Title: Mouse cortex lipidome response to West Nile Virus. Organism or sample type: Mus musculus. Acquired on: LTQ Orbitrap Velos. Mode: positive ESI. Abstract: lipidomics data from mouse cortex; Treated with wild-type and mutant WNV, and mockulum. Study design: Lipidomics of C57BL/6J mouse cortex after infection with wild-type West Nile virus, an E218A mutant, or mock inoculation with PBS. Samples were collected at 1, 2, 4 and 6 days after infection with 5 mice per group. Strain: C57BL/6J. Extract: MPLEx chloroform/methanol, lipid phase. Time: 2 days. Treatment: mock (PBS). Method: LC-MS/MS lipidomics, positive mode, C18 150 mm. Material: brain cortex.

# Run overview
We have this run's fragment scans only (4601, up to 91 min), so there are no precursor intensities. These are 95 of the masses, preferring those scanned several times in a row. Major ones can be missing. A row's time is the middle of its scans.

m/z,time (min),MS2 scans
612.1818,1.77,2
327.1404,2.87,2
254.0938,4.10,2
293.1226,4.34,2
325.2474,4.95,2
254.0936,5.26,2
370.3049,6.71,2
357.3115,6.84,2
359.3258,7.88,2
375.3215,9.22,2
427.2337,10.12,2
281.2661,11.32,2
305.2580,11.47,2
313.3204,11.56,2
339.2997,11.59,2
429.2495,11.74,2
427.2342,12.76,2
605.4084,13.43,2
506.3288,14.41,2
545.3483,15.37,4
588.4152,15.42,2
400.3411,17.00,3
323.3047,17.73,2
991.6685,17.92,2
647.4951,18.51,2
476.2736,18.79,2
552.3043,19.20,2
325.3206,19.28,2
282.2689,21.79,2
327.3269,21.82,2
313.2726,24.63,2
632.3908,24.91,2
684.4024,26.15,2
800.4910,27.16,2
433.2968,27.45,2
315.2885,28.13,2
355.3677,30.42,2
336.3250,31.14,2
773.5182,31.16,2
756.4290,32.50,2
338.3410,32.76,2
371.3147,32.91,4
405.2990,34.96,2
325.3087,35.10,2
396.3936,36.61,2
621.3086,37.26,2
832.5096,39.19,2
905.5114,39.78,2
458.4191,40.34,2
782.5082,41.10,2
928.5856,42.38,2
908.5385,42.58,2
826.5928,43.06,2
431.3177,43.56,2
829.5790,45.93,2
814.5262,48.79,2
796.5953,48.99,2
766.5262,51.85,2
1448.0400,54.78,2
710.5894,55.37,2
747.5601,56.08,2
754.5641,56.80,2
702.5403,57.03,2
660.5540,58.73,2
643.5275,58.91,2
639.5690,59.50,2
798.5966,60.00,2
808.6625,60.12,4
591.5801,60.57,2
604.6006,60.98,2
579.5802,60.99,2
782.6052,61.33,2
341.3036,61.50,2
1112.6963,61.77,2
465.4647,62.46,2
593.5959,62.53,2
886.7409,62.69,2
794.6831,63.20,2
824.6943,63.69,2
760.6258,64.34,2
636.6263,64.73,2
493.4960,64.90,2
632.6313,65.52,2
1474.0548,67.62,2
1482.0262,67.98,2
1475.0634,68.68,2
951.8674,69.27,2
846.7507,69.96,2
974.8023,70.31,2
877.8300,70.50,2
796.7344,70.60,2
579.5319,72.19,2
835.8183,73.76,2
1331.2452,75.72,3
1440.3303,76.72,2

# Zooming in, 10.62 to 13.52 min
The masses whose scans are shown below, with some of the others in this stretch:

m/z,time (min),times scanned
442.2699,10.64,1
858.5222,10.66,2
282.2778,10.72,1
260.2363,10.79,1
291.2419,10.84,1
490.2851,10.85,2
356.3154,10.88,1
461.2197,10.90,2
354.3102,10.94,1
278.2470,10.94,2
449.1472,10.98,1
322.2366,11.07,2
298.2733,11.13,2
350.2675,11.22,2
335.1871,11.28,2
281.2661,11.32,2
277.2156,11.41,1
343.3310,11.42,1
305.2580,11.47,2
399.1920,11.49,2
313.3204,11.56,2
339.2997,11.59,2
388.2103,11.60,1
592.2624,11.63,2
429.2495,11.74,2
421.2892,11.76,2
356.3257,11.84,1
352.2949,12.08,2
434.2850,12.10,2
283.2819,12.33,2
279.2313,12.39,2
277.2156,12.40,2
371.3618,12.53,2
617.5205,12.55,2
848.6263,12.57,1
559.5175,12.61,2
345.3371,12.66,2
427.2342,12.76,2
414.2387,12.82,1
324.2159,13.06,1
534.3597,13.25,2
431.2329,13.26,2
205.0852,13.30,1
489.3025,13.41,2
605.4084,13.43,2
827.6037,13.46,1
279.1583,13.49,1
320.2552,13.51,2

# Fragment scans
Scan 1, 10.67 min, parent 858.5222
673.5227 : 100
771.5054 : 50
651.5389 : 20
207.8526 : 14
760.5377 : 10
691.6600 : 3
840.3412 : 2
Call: Composition C46H78NNaO10P+; not identified further. This ion alone may not settle the call.

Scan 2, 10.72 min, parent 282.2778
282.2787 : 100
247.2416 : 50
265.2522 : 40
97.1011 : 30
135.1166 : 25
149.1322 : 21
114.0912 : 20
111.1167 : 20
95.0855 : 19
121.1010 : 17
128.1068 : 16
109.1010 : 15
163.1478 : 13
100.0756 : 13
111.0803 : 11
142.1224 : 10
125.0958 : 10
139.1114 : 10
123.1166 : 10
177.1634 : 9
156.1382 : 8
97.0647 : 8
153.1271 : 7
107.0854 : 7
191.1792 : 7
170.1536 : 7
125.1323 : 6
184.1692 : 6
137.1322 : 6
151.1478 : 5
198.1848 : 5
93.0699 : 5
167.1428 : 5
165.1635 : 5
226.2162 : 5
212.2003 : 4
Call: A weak lead: FA 18:1 amide, C18H35NO, [M+H]+. Confidence 0.53.
Fragment ions:
m/z 282.2787 precursor
m/z 265.2522 C18H33O+ loss of NH3
m/z 247.2416 C18H31+ loss of H2O + NH3
m/z 226.2162 C14H28NO+ loss of C4H8
m/z 212.2003 C13H26NO+ loss of C5H10
m/z 198.1848 C12H24NO+ loss of C6H12
m/z 184.1692 C11H22NO+ loss of C7H14
m/z 170.1536 C10H20NO+
m/z 167.1428 C11H19O+
m/z 165.1635 C12H21+
m/z 156.1382 C9H18NO+
m/z 153.1271 C10H17O+
m/z 151.1478 C11H19+
m/z 149.1322 C11H17+
m/z 142.1224 C8H16NO+
m/z 139.1114 C9H15O+
m/z 137.1322 C10H17+
m/z 135.1166 C10H15+
m/z 128.1068 C7H14NO+
m/z 125.1323 C9H17+
m/z 125.0958 C8H13O+
m/z 123.1166 C9H15+
m/z 121.1010 C9H13+
m/z 114.0912 C6H12NO+
m/z 111.1167 C8H15+
m/z 111.0803 C7H11O+
m/z 109.1010 C8H13+
m/z 107.0854 C8H11+
m/z 100.0756 C5H10NO+
m/z 97.1011 C7H13+
m/z 97.0647 C6H9O+
m/z 95.0855 C7H11+
m/z 93.0699 C7H9+

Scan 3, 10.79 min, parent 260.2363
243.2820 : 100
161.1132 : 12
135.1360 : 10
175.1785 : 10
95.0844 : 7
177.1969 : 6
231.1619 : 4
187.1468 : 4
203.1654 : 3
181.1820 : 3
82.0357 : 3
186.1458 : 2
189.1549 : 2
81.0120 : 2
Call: Composition C18H30N+; not identified further. This scan alone may not settle the call. Some main peaks are unassigned, so the spectrum may be mixed.

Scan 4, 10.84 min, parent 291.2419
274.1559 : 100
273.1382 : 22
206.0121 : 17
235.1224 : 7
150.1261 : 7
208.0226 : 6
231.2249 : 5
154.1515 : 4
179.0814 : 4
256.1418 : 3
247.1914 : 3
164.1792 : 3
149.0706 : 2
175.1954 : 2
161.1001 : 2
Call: Composition C18H31N2O+; not identified further. This scan alone may not settle the call. Some main peaks are unassigned, so the spectrum may be mixed.

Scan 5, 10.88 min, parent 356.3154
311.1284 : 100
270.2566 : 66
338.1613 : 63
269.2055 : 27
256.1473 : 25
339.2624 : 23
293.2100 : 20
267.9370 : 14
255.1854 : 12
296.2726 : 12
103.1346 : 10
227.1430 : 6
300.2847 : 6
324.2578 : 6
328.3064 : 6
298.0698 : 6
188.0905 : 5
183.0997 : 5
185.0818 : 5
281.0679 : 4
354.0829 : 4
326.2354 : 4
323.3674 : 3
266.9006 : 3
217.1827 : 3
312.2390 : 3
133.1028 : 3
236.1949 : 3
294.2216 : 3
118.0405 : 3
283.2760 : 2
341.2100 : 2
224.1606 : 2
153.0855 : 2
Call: Best ion formula, uncertain: C21H42NO3+. This scan alone may not settle the call. Some main peaks are unassigned, so the spectrum may be mixed.

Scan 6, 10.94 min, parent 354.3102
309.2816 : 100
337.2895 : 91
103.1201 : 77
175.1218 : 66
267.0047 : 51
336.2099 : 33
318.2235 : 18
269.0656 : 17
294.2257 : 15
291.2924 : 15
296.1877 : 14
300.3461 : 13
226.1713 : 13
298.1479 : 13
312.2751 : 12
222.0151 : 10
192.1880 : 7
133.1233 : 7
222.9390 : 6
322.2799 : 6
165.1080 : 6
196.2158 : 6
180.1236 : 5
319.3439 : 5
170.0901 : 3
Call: Best ion formula, uncertain: C20H40N3O2+. This scan alone may not settle the call. Some main peaks are unassigned, so the spectrum may be mixed.

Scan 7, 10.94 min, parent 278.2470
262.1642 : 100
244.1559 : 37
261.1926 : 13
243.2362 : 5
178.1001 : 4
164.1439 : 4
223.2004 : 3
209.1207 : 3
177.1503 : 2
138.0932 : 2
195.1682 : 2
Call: Composition C18H32NO+; not identified further. This scan alone may not settle the call. Some main peaks are unassigned, so the spectrum may be mixed.

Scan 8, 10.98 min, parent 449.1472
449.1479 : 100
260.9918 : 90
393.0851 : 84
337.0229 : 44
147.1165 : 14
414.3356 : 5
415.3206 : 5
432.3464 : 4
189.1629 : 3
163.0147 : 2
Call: Candidate ion formulas, none certain: C19H31O8P2+, score 0.34; C24H27NaO5P+, score 0.15. Mass differences fit C4H8 to 393.0851. By mass alone: 147.1165 C11H15+.

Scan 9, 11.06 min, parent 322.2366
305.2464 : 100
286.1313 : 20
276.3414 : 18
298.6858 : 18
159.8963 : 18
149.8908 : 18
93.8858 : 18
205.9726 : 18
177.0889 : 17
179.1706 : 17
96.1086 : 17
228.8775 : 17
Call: Best ion formula, uncertain: C19H32NO3+.

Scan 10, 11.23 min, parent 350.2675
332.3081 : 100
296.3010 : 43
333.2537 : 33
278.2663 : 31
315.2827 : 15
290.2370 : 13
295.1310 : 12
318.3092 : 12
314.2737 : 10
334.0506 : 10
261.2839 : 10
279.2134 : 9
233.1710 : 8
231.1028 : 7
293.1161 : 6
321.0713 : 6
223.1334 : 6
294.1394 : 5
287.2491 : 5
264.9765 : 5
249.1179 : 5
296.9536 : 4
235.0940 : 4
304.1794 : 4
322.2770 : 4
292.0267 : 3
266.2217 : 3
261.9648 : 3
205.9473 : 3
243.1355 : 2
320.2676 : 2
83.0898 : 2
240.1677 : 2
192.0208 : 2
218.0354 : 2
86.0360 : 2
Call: Best ion formula, uncertain: C21H36NO3+. Some main peaks are unassigned, so the spectrum may be mixed.

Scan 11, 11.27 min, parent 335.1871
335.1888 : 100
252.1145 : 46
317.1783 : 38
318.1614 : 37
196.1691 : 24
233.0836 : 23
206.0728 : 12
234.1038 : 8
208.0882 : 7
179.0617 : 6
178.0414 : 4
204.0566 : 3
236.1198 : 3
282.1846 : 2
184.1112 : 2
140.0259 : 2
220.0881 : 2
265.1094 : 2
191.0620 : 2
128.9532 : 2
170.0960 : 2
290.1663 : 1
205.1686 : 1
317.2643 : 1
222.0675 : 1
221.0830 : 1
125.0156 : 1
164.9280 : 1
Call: Ion C19H28ClN2O+, likely [M+H]+ of C19H27ClN2O; structure open. Confidence 0.88.
Fragment ions:
m/z 335.1888 precursor
m/z 318.1614 C19H25ClNO+ loss of NH3
m/z 317.1783 C19H26ClN2+ loss of H2O
m/z 252.1145 C14H19ClNO+ loss of C5H9N
m/z 236.1198 C14H19ClN+ loss of C5H9NO
m/z 234.1038 C14H17ClN+
m/z 233.0836 C13H14ClN2+
m/z 220.0881 C13H15ClN+
m/z 208.0882 C12H15ClN+
m/z 206.0728 C12H13ClN+
m/z 204.0566 C12H11ClN+
m/z 196.1691 C12H22NO+
m/z 184.1112 C13H14N+
m/z 179.0617 C11H12Cl+
m/z 178.0414 C10H9ClN+
m/z 140.0259 C7H7ClN+

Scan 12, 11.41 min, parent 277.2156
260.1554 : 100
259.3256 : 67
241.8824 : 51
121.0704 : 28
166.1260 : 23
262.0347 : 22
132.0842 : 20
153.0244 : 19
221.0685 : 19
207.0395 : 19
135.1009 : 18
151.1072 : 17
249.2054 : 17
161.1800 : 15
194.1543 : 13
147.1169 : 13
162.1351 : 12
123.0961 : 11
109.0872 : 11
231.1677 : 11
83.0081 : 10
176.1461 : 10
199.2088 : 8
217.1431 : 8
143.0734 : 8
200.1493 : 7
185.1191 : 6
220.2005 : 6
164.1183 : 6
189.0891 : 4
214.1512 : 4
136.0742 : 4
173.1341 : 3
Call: Composition C18H29O2+; not identified further. This scan alone may not settle the call. Some main peaks are unassigned, so the spectrum may be mixed.

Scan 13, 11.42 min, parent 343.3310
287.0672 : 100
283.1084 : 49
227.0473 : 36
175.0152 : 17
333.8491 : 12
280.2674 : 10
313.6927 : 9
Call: Best ion formula, uncertain: C20H43N2O2+. This scan alone may not settle the call.

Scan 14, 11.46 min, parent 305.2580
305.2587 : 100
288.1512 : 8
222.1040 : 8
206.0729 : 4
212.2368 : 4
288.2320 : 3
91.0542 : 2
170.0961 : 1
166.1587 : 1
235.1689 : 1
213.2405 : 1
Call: Composition C19H33N2O+; not identified further. This scan alone may not settle the call.

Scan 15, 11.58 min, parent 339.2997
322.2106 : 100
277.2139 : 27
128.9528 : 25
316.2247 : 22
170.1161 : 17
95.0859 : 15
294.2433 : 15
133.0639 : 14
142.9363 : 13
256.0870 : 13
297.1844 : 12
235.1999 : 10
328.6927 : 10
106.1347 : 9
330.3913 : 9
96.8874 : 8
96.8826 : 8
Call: Composition C20H39N2O2+; not identified further. This scan alone may not settle the call.

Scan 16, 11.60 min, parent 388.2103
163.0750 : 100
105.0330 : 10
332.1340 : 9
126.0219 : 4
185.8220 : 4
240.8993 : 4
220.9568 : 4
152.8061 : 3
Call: Best ion formula, uncertain: C22H30NO5+. Confidence 0.74.
Fragment ions:
m/z 163.0750 C10H11O2+
m/z 105.0330 C7H5O+

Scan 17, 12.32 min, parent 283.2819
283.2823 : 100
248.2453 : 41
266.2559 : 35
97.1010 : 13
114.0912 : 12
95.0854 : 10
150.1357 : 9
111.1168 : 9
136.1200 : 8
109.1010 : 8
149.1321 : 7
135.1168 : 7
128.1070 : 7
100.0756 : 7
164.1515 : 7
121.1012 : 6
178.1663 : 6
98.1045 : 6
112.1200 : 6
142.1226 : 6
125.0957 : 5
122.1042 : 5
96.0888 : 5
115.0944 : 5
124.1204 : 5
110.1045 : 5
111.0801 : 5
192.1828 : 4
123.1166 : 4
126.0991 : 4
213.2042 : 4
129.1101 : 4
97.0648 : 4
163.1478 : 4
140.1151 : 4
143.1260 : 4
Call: Composition C18H36NO+; not identified further. The selected precursor is its M+1 isotope peak.

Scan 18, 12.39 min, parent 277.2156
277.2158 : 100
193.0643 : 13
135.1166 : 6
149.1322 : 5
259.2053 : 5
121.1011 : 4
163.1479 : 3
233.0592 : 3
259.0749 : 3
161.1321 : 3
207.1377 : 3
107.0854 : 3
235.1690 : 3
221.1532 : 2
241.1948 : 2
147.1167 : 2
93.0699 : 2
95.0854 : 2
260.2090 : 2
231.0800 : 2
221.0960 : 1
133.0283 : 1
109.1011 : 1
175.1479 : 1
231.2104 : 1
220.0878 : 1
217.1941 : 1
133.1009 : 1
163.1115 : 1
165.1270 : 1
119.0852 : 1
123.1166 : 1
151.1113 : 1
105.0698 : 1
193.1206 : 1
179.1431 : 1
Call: Ion C18H29O2+, likely [M+H]+ of C18H28O2; structure open. Confidence 0.72.
Fragment ions:
m/z 277.2158 precursor
m/z 259.2053 C18H27O+ loss of H2O
m/z 241.1948 C18H25+ loss of 2 H2O
m/z 235.1690 C15H23O2+ loss of C3H6
m/z 231.2104 C17H27+ loss of CH2O2
m/z 221.1532 C14H21O2+ loss of C4H8
m/z 217.1941 C16H25+ loss of C2H4O2
m/z 207.1377 C13H19O2+ loss of C5H10
m/z 179.1431 C12H19O+ loss of C6H10O
m/z 175.1479 C13H19+
m/z 165.1270 C11H17O+
m/z 163.1479 C12H19+
m/z 163.1115 C11H15O+
m/z 161.1321 C12H17+
m/z 151.1113 C10H15O+
m/z 149.1322 C11H17+
m/z 147.1167 C11H15+
m/z 135.1166 C10H15+
m/z 133.1009 C10H13+
m/z 123.1166 C9H15+
m/z 121.1011 C9H13+
m/z 119.0852 C9H11+
m/z 109.1011 C8H13+
m/z 107.0854 C8H11+
m/z 105.0698 C8H9+
m/z 95.0854 C7H11+
m/z 93.0699 C7H9+

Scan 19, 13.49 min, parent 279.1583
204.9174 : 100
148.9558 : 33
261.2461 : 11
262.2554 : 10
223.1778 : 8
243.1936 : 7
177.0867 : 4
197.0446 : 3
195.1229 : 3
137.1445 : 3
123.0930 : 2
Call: Composition C16H23O4+; not identified further. This scan alone may not settle the call. Some main peaks are unassigned, so the spectrum may be mixed.

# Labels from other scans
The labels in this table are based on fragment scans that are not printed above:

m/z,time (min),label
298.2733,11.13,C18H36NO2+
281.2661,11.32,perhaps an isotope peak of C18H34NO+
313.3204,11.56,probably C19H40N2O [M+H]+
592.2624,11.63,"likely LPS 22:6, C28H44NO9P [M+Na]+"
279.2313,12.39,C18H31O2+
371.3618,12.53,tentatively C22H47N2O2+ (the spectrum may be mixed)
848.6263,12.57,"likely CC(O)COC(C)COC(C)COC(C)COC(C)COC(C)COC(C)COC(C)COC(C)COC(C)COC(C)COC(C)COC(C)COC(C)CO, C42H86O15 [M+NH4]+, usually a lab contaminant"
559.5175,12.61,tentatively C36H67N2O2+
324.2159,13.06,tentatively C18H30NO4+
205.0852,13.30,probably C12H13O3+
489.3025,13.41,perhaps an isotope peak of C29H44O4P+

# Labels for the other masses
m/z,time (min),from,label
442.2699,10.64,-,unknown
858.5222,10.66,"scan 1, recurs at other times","probably C46H78NNaO10P+ (perhaps background, or a peak's tail)"
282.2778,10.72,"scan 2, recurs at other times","tentatively FA 18:1 amide, C18H35NO [M+H]+, usually a lab contaminant (perhaps background, or a peak's tail)"
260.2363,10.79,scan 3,probably C18H30N+ (the spectrum may be mixed)
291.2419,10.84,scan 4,probably C18H31N2O+ (the spectrum may be mixed)
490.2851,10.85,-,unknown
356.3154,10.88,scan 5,tentatively C21H42NO3+ (the spectrum may be mixed)
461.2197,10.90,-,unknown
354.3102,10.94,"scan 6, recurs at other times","tentatively C20H40N3O2+ (the spectrum may be mixed) (perhaps background, or a peak's tail)"
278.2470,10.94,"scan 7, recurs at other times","probably C18H32NO+ (the spectrum may be mixed) (perhaps background, or a peak's tail)"
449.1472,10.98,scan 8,unknown
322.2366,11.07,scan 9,tentatively C19H32NO3+
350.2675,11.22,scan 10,tentatively C21H36NO3+ (the spectrum may be mixed)
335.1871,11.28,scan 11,probably C19H27ClN2O [M+H]+
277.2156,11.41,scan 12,probably C18H29O2+ (the spectrum may be mixed)
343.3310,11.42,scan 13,tentatively C20H43N2O2+
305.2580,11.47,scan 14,probably C19H33N2O+
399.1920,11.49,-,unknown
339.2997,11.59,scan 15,probably C20H39N2O2+
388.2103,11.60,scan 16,tentatively C22H30NO5+
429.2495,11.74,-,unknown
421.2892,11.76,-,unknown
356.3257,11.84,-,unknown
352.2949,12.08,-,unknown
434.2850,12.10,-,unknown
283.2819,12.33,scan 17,perhaps an isotope peak of C18H36NO+
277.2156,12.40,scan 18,probably C18H28O2 [M+H]+
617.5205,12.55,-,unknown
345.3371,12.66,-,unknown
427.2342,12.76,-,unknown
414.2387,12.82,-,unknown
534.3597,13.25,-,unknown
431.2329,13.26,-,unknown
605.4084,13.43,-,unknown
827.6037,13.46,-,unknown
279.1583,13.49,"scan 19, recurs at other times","probably C16H23O4+ (the spectrum may be mixed) (perhaps background, or a peak's tail)"
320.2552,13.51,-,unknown